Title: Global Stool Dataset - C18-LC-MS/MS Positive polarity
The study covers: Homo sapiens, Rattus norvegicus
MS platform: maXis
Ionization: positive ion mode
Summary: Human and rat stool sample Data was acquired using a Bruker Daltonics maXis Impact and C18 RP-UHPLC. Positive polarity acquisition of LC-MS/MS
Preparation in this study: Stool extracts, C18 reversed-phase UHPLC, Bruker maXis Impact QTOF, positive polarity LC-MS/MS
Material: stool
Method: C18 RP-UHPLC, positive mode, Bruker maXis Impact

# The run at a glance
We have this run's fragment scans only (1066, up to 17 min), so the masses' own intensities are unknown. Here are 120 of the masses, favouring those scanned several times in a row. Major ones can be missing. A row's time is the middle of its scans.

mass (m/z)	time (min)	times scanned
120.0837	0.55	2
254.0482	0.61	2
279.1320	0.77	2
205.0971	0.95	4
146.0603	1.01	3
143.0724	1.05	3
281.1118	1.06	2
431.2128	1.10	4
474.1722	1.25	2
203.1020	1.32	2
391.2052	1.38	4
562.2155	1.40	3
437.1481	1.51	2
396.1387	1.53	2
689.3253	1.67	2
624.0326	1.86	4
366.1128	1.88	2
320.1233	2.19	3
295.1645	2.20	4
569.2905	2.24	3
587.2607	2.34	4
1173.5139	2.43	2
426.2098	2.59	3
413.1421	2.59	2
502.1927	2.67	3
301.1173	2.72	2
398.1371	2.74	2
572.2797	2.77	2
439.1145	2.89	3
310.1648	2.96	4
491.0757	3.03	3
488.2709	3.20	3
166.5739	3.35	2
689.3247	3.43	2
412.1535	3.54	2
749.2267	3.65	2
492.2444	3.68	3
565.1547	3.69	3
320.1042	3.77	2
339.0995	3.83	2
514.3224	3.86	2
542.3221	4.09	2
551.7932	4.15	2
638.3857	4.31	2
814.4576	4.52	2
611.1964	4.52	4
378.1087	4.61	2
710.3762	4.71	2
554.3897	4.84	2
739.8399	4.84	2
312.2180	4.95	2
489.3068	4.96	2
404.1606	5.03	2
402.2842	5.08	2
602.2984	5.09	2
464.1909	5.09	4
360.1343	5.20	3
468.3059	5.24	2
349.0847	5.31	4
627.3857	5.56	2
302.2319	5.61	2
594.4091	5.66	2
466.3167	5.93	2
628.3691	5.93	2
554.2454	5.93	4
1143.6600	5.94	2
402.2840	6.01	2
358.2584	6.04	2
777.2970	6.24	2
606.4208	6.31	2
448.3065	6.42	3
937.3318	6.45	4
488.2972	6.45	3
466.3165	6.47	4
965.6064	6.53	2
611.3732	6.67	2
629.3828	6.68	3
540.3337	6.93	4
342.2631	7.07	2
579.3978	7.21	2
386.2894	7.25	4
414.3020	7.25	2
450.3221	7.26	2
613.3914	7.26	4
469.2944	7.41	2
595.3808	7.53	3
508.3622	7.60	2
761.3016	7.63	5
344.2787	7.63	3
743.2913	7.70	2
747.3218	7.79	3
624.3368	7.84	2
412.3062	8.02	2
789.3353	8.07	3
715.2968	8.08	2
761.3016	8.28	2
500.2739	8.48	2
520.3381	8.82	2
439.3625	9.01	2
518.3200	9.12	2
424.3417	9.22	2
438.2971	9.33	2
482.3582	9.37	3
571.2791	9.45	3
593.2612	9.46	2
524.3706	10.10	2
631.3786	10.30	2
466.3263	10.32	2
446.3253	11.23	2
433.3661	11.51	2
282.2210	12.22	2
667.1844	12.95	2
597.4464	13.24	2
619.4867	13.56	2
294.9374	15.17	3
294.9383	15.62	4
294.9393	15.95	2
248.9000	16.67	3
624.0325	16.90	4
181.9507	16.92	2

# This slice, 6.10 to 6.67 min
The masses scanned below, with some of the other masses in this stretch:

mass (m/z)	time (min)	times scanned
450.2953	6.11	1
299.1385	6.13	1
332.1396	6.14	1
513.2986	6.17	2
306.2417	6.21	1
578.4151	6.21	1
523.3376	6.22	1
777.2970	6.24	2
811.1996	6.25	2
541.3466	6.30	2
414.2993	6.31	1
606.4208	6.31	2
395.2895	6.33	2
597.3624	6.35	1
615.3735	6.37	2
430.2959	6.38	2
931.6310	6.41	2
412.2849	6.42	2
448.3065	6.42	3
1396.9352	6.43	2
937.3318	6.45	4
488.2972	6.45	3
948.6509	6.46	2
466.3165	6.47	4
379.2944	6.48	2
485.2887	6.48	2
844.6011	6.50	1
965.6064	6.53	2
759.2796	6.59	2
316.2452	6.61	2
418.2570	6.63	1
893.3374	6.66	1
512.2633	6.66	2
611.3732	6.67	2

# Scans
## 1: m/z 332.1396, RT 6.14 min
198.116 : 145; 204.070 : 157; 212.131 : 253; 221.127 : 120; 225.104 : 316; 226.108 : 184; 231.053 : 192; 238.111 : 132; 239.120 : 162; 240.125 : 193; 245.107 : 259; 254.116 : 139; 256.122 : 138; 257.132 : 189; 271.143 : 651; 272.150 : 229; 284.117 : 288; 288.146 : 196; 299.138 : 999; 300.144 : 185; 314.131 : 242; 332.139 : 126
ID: Ion C17H19FN3O3+, likely [M+H]+ of C17H18FN3O3; structure open. (p = 0.88). Class: Quinolines and derivatives.
Annotated peaks:
332.139: C17H19FN3O3+ precursor
314.131: C17H17FN3O2+ loss of H2O
299.138: C17H19N2O3+ loss of FN
284.117: C16H15FN3O+ loss of CH4O2
271.143: C16H19N2O2+ loss of CFNO
256.122: C15H15FN3+ loss of C2H4O3
225.104: C11H14FN2O2+ loss of C6H5NO
221.127: C12H17N2O2+ loss of C5H2FNO

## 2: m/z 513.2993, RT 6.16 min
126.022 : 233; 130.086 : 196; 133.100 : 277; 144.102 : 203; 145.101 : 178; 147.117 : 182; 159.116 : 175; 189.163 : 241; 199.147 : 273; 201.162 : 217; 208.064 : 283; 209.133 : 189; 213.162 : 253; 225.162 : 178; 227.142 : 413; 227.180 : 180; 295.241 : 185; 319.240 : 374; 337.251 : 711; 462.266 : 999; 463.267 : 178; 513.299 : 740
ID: Fragments with one fitting formula: 147.117 C11H15+. No confident formula. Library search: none.

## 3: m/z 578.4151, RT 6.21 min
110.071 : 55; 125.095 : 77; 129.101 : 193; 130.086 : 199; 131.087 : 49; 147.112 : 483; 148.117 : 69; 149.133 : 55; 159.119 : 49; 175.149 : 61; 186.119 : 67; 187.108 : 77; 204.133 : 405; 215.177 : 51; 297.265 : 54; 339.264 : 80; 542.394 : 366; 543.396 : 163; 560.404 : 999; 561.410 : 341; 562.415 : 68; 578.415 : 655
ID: Ion C32H56N3O6+, likely [M+H]+ of C32H55N3O6; structure open. (p = 0.96). Class: Steroids and steroid derivatives.
Structure candidates for C32H55N3O6 [M+H]+, most likely first:
CC(CCC(=O)NCC(=O)NC(CCCCN)C(=O)O)C1CCC2C3CCC4CC(O)CCC4(C)C3CC(O)C12C, p=0.20
CC(CCC(=O)NCC(=O)NC(CCCCN)C(=O)O)C1CCC2C3CC(O)C4CC(O)CCC4(C)C3CCC12C (in silico), p=0.07
CC(CCC(=O)NCC(=O)NC(CCCCN)C(=O)O)C1CCC2C3C(O)CC4CC(O)CCC4(C)C3CCC12C (in silico), p=0.05
none of these, p=0.68
Annotated peaks:
578.415: C32H56N3O6+ precursor
560.404: C32H54N3O5+ loss of H2O
542.394: C32H52N3O4+ loss of 2 H2O
215.177: C16H23+
204.133: C8H18N3O3+
187.108: C8H15N2O3+
175.149: C13H19+
149.133: C11H17+
147.112: C6H15N2O2+
130.086: C6H12NO2+
129.101: C6H13N2O+
125.095: C8H13O+
110.071: C5H8N3+

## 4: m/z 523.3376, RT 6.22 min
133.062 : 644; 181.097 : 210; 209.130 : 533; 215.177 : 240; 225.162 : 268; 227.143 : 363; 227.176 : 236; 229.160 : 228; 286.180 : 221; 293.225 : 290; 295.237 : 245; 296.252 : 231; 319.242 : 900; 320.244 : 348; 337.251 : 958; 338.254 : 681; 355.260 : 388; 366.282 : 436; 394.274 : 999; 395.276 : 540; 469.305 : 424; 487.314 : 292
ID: Level 3: C28H46N2O7 | [M+H]+ | CC(CCC(=O)NCC(=O)NCC(=O)O)C1CCC2C3C(O)CC4CC(O)CCC4(C)C3CC(O)C12C or isomer.
Annotated peaks:
487.314: C28H43N2O5+ loss of 2 H2O
469.305: C28H41N2O4+ loss of 3 H2O
394.274: C26H36NO2+
338.254: C16H36NO6+ loss of C12H11NO
337.251: C19H33N2O3+ loss of C9H14O4
295.237: C17H31N2O2+
229.160: C16H21O+
227.176: C12H23N2O2+
227.143: C16H19O+
225.162: C17H21+
133.062: C4H9N2O3+

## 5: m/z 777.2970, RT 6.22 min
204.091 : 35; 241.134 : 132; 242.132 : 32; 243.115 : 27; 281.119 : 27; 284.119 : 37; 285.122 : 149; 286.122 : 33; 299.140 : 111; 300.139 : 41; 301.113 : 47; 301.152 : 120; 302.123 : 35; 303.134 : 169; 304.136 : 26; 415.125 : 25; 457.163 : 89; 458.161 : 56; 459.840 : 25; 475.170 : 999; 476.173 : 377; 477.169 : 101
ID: Tentative composition C39H45N4O13+. (p = 0.73).
Annotated peaks:
285.122: C16H17N2O3+
241.134: C15H17N2O+

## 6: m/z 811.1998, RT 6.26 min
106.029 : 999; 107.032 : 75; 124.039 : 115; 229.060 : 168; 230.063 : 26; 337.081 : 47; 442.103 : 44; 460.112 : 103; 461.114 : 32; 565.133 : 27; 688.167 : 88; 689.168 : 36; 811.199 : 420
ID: Likely inositol hexanicotinate, O=C(OC1C(OC(=O)c2cccnc2)C(OC(=O)c2cccnc2)C(OC(=O)c2cccnc2)C(OC(=O)c2cccnc2)C1OC(=O)c1cccnc1)c1cccnc1 (C42H30N6O12, [M+H]+). (p = 0.81). Class: Carboxylic acids and derivatives.
Structure candidates for C42H30N6O12 [M+H]+, most likely first:
inositol hexanicotinate, O=C(OC1C(OC(=O)c2cccnc2)C(OC(=O)c2cccnc2)C(OC(=O)c2cccnc2)C(OC(=O)c2cccnc2)C1OC(=O)c1cccnc1)c1cccnc1, p=0.81
none of these, p=0.19
Annotated peaks:
811.199: C42H31N6O12+ precursor
229.060: C12H9N2O3+
124.039: C6H6NO2+ from *OC(=O)c1cccnc1
106.029: C6H4NO+ from *C(=O)c1cccnc1

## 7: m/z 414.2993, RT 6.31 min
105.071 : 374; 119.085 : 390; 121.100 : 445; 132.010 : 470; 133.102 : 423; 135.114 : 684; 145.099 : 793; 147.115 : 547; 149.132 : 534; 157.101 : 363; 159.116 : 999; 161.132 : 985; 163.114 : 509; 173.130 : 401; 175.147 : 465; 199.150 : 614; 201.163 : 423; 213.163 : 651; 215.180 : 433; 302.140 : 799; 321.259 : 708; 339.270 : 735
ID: Ion formula C26H40NO3+; adduct and structure open. (p = 1.00). Class: Steroids and steroid derivatives.
Annotated peaks:
339.270: C24H35O+ loss of C2H5NO2
321.259: C24H33+ loss of C2H7NO3
215.180: C16H23+ loss of C10H17NO3
213.163: C16H21+
201.163: C15H21+
175.147: C13H19+
173.130: C13H17+
161.132: C12H17+
159.116: C12H15+
157.101: C12H13+
149.132: C11H17+
147.115: C11H15+
133.102: C10H13+
121.100: C9H13+
119.085: C9H11+
105.071: C8H9+

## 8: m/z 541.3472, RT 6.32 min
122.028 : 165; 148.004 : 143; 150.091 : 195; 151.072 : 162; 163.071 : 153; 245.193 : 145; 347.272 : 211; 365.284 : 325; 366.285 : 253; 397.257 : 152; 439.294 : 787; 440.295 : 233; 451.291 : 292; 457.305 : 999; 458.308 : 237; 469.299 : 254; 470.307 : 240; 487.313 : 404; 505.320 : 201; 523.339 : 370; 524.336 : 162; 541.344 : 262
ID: Tentative composition C28H49N2O8+. This scan alone may not settle the call. (p = 0.73).
Annotated peaks:
541.344: C28H49N2O8+ precursor
523.339: C28H47N2O7+ loss of H2O
505.320: C28H45N2O6+ loss of 2 H2O
487.313: C28H43N2O5+ loss of 3 H2O
470.307: C25H44NO7+ loss of C3H5NO
457.305: C27H41N2O4+
439.294: C27H39N2O3+
366.285: C18H40NO6+ loss of C10H9NO2
365.284: C26H37O+
347.272: C26H35+
163.071: C5H11N2O4+
151.072: C4H11N2O4+
150.091: C9H12NO+

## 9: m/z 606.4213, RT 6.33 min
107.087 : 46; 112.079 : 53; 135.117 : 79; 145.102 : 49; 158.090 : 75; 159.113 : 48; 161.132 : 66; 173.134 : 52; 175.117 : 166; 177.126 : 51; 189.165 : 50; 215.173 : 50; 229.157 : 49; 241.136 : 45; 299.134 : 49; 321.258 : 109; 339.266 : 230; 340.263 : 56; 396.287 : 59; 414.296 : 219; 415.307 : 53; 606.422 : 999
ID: Fragments with one fitting formula: 161.132 C12H17+, 135.117 C10H15+. No confident formula. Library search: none.

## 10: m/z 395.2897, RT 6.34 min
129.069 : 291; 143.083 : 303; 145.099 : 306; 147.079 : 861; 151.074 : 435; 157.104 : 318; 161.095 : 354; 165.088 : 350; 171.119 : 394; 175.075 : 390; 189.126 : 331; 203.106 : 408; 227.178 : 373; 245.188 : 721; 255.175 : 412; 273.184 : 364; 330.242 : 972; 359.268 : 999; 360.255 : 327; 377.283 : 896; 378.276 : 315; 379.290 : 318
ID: Mass differences fit H2O + NH3 to 360.255, 2 H2O to 359.268. Candidate ion formulas, none certain: C22H39N2O4+ 0.88. Top candidate: [M+H]+ of C22H38N2O4. Assuming C22H39N2O4+: peaks explained: 377.283 C22H37N2O3+, 360.255 C22H34NO3+, 359.268 C22H35N2O2+, 330.242 C21H32NO2+, 203.106 C13H15O2+, 189.126 C13H17O+, 175.075 C11H11O2+, 165.088 C5H13N2O4+, 161.095 C11H13O+, 151.074 C9H11O2+, 147.079 C10H11O+, 145.099 C11H13+, 143.083 C6H11N2O2+, 129.069 C10H9+. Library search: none.

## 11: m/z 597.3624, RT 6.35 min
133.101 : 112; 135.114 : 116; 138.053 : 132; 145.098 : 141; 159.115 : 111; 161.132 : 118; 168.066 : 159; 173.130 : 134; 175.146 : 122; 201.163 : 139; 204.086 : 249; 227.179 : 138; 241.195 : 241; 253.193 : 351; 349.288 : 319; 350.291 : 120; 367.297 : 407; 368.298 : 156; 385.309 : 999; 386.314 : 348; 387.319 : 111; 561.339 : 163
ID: Ion formula C32H53O10+; adduct and structure open. (p = 0.98). Class: Steroids and steroid derivatives.
Annotated peaks:
561.339: C32H49O8+ loss of 2 H2O
385.309: C26H41O2+
367.297: C26H39O+
253.193: C19H25+
241.195: C18H25+
227.179: C17H23+
201.163: C15H21+
175.146: C13H19+
161.132: C12H17+
159.115: C12H15+
133.101: C10H13+

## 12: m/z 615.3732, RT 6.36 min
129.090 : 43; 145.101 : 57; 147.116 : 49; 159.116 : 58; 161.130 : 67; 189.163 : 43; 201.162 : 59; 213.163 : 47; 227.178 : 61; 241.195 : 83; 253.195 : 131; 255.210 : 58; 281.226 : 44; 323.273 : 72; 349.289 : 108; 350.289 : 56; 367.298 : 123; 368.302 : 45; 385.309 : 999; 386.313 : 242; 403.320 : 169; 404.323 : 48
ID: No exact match. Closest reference: Cholic acid glucuronide, CC(CCC(=O)O)C1CCC2C3C(O)CC4CC(OC5OC(C(=O)O)C(O)C(O)C5O)CCC4(C)C3CC(O)C12C ([M+H]+ 585.3269), shifted by +30.0470 (+C2H6). So [M+H]+ of C32H54O11. Treat the relationship as a lead only.
Annotated peaks:
403.320: C26H43O3+
385.309: C26H41O2+
255.210: C19H27+
241.195: C18H25+
227.178: C17H23+
213.163: C16H21+
201.162: C15H21+
189.163: C14H21+
161.130: C12H17+
159.116: C12H15+
147.116: C11H15+
145.101: C11H13+

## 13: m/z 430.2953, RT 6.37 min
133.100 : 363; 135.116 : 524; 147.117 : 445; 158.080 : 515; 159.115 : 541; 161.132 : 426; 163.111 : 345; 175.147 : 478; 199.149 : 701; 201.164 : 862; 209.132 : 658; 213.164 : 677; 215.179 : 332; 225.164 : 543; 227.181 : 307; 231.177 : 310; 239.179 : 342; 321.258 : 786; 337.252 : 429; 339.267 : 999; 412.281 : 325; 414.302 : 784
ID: Ion formula C26H40NO4+; adduct and structure open. (p = 1.00). Class: Steroids and steroid derivatives.
Annotated peaks:
412.281: C26H38NO3+ loss of H2O
339.267: C24H35O+ loss of C2H5NO3
337.252: C24H33O+ loss of C2H7NO3
321.258: C24H33+ loss of C2H7NO4
239.179: C18H23+ loss of C8H17NO4
225.164: C17H21+
215.179: C16H23+
213.164: C16H21+
209.132: C16H17+
201.164: C15H21+
199.149: C15H19+
175.147: C13H19+
163.111: C11H15O+
161.132: C12H17+
158.080: C7H12NO3+
147.117: C11H15+
135.116: C10H15+
133.100: C10H13+

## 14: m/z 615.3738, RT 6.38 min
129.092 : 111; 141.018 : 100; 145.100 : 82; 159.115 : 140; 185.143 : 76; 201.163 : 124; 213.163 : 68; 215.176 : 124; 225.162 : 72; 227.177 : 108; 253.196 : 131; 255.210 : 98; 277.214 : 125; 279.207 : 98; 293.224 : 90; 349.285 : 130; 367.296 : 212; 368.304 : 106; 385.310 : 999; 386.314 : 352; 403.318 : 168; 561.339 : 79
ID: Tentative composition C32H55O11+. (p = 0.80). Class: Steroids and steroid derivatives.
Annotated peaks:
561.339: C32H49O8+ loss of 3 H2O
403.318: C26H43O3+
385.310: C26H41O2+
293.224: C22H29+
277.214: C18H29O2+
255.210: C19H27+
253.196: C19H25+
227.177: C17H23+
225.162: C17H21+
213.163: C16H21+
201.163: C15H21+
159.115: C12H15+
145.100: C11H13+
141.018: C6H5O4+
129.092: C7H13O2+

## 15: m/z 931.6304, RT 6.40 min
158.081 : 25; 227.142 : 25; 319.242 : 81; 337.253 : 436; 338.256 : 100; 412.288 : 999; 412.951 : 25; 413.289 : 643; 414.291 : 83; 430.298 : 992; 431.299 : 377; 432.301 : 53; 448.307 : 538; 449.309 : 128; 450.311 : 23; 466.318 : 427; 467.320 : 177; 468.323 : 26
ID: Ion formula C52H87N2O12+; adduct and structure open. (p = 1.00). Class: Steroids and steroid derivatives.
Annotated peaks:
448.307: C26H42NO5+
337.253: C24H33O+
319.242: C24H31+

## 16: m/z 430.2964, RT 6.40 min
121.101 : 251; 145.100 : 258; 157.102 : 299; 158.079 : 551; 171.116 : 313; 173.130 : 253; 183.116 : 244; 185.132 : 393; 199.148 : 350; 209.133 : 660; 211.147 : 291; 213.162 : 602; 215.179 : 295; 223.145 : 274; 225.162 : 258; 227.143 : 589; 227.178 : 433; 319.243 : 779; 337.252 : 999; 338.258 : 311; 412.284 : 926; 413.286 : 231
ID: Ion formula C26H40NO4+; adduct and structure open. (p = 1.00). Class: Steroids and steroid derivatives.
Annotated peaks:
412.284: C26H38NO3+ loss of H2O
337.252: C24H33O+ loss of C2H7NO3
319.243: C24H31+
227.178: C17H23+
227.143: C16H19O+
225.162: C17H21+
215.179: C16H23+
213.162: C16H21+
211.147: C16H19+
209.133: C16H17+
199.148: C15H19+
185.132: C14H17+
183.116: C14H15+
171.116: C13H15+
158.079: C7H12NO3+
157.102: C12H13+
145.100: C11H13+
121.101: C9H13+

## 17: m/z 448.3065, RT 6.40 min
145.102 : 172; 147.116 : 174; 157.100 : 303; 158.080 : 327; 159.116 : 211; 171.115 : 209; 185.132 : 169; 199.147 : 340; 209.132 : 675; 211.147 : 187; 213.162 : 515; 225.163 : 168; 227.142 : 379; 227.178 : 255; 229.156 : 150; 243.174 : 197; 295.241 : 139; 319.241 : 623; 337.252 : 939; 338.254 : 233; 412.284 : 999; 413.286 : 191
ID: Ion formula C26H42NO5+; adduct and structure open. (p = 1.00). Class: Steroids and steroid derivatives.
Annotated peaks:
412.284: C26H38NO3+ loss of 2 H2O
337.252: C24H33O+
319.241: C24H31+
295.241: C22H31+ loss of C4H11NO5
243.174: C17H23O+
229.156: C16H21O+
227.178: C17H23+
227.142: C16H19O+
225.163: C17H21+
213.162: C16H21+
211.147: C16H19+
209.132: C16H17+
199.147: C15H19+
185.132: C14H17+
171.115: C13H15+
159.116: C12H15+
158.080: C7H12NO3+
157.100: C12H13+
147.116: C11H15+
145.102: C11H13+

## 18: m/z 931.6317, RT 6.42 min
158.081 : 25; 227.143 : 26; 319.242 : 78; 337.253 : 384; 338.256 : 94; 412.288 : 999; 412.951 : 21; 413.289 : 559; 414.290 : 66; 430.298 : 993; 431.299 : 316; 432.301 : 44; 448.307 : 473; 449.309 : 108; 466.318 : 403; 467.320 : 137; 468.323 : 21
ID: Ion formula C52H87N2O12+; adduct and structure open. (p = 1.00). Class: Steroids and steroid derivatives.
Annotated peaks:
448.307: C26H42NO5+
337.253: C24H33O+
319.242: C24H31+

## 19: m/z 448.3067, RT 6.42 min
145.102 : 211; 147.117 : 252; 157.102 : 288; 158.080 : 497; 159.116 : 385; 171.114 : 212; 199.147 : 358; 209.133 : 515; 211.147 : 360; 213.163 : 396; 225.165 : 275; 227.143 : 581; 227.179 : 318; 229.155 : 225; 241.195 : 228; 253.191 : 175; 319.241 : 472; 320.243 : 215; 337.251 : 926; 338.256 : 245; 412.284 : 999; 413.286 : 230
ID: Ion formula C26H42NO5+; adduct and structure open. (p = 1.00). Class: Steroids and steroid derivatives.
Annotated peaks:
412.284: C26H38NO3+ loss of 2 H2O
337.251: C24H33O+
319.241: C24H31+
241.195: C18H25+
227.179: C17H23+
227.143: C16H19O+
225.165: C17H21+
213.163: C16H21+
211.147: C16H19+
209.133: C16H17+
199.147: C15H19+
159.116: C12H15+
158.080: C7H12NO3+
157.102: C12H13+
147.117: C11H15+
145.102: C11H13+

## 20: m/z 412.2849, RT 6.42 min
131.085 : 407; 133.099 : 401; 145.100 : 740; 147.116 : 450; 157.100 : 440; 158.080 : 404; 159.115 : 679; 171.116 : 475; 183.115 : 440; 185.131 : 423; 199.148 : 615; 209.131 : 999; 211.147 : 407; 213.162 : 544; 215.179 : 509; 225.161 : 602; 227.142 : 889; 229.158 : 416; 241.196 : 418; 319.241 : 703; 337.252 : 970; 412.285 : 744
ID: Ion formula C26H38NO3+; adduct and structure open. (p = 0.99). Class: Steroids and steroid derivatives. May be an in-source fragment.
Annotated peaks:
412.285: C26H38NO3+ precursor
337.252: C24H33O+ loss of C2H5NO2
319.241: C24H31+ loss of C2H7NO3
241.196: C18H25+ loss of C8H13NO3
229.158: C16H21O+ loss of C10H17NO2
227.142: C16H19O+ loss of C10H19NO2
225.161: C17H21+ loss of C9H17NO3
215.179: C16H23+ loss of C10H15NO3
213.162: C16H21+ loss of C10H17NO3
211.147: C16H19+
209.131: C16H17+
199.148: C15H19+
185.131: C14H17+
183.115: C14H15+
171.116: C13H15+
159.115: C12H15+
158.080: C7H12NO3+
157.100: C12H13+
147.116: C11H15+
145.100: C11H13+
133.099: C10H13+
131.085: C10H11+

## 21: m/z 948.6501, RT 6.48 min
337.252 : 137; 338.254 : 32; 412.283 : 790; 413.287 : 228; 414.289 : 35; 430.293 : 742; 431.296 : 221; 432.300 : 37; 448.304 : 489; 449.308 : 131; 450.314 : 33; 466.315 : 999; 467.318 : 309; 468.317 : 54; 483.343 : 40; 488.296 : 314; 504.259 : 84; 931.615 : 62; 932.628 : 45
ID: glycocholic acid, CC(CCC(=O)NCC(=O)O)C1CCC2C3C(O)CC4CC(O)CCC4(C)C3CC(O)C12C or a close isomer (C26H43NO6, [2M+NH4]+). (p = 0.91). Class: Steroids and steroid derivatives. Another ion of the same compound would help confirm this.
Annotated peaks:
931.615: C52H87N2O12+ loss of NH3
337.252: C24H33O+

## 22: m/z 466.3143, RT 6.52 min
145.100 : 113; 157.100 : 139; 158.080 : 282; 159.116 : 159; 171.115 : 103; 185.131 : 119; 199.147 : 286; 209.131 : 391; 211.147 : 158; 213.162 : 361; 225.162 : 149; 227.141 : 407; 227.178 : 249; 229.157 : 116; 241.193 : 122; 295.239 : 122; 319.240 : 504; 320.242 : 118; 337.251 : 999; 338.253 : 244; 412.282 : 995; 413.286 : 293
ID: Comes out with scan 21, and together they fit one molecule, C26H43NO6, as [2M+NH4]+ there and [M+H]+ here. C26H43NO6, seen as [M+H]+. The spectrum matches glycocholic acid, CC(CCC(=O)NCC(=O)O)C1CCC2C3C(O)CC4CC(O)CCC4(C)C3CC(O)C12C (MSI level 2). Regioisomers cannot be ruled out by MS2. Compound class: Lipids and lipid-like molecules > Steroids and steroid derivatives.
Annotated peaks:
412.282: C26H38NO3+ loss of 3 H2O
337.251: C24H33O+
319.240: C24H31+
241.193: C18H25+
229.157: C16H21O+
227.178: C17H23+
227.141: C16H19O+
225.162: C17H21+
213.162: C16H21+
211.147: C16H19+
209.131: C16H17+
199.147: C15H19+
185.131: C14H17+
171.115: C13H15+
159.116: C12H15+
158.080: C7H12NO3+ from *C(C)CCC(=O)NCC(=O)O
157.100: C12H13+
145.100: C11H13+

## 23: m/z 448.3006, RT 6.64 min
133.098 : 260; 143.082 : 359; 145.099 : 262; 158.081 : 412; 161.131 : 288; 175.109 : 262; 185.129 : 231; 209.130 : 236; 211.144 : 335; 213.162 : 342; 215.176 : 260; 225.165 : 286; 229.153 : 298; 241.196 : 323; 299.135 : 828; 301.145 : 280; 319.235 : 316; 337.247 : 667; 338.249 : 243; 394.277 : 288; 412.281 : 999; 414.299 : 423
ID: Elutes with scan 21, and together they fit one molecule, C26H43NO6, as [2M+NH4]+ there and [M+H-H2O]+ here. The ion is then C26H42NO5+.

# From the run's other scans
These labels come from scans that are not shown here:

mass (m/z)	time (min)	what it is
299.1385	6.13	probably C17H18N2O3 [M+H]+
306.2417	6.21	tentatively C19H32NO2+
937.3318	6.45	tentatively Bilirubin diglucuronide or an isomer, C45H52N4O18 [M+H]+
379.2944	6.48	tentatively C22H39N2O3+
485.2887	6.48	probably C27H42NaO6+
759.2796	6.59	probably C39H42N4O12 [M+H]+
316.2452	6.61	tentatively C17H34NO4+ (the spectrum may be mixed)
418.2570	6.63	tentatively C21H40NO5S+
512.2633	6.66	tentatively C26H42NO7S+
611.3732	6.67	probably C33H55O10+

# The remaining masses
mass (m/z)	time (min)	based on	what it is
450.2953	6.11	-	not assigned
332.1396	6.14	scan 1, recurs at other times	probably C17H18FN3O3 [M+H]+ (perhaps background, or a peak's tail)
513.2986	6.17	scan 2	not assigned
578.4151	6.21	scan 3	probably C32H55N3O6 [M+H]+
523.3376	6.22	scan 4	tentatively CC(CCC(=O)NCC(=O)NCC(=O)O)C1CCC2C3C(O)CC4CC(O)CCC4(C)C3CC(O)C12C or an isomer, C28H46N2O7 [M+H]+
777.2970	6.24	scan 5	tentatively C39H45N4O13+
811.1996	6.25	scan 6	likely inositol hexanicotinate, C42H30N6O12 [M+H]+
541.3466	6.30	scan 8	tentatively C28H49N2O8+
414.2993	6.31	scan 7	C26H40NO3+
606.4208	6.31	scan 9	not assigned
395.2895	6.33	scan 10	not assigned
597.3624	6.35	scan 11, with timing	probably [M+H-H2O]+ of the molecule that gives 615.3735 (C32H54O11)
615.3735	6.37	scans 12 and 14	probably C32H54O11 [M+H]+
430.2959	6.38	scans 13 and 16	C26H40NO4+
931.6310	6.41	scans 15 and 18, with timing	probably [2M+H]+ of the molecule that gives 466.3165 (putatively glycocholic acid)
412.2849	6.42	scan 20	C26H38NO3+
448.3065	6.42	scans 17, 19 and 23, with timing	probably [M+H-H2O]+ of the molecule that gives 466.3165 (putatively glycocholic acid)
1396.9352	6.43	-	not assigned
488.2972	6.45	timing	probably [M+Na]+ of the molecule that gives 466.3165 (putatively glycocholic acid)
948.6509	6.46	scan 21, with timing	probably [2M+NH4]+ of the molecule that gives 466.3165 (putatively glycocholic acid)
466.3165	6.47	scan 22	putatively glycocholic acid, C26H43NO6 [M+H]+
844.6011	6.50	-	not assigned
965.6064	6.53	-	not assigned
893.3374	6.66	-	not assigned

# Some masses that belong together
- At 6.37 min, 2 masses probably come from one molecule, C32H54O11: 615.3735 [M+H]+ and 597.3624 [M+H-H2O]+.
- At 6.47 min, 5 masses probably come from one molecule, putatively glycocholic acid (C26H43NO6): 466.3165 [M+H]+, 488.2972 [M+Na]+, 448.3065 [M+H-H2O]+, 931.6310 [2M+H]+ and 948.6509 [2M+NH4]+.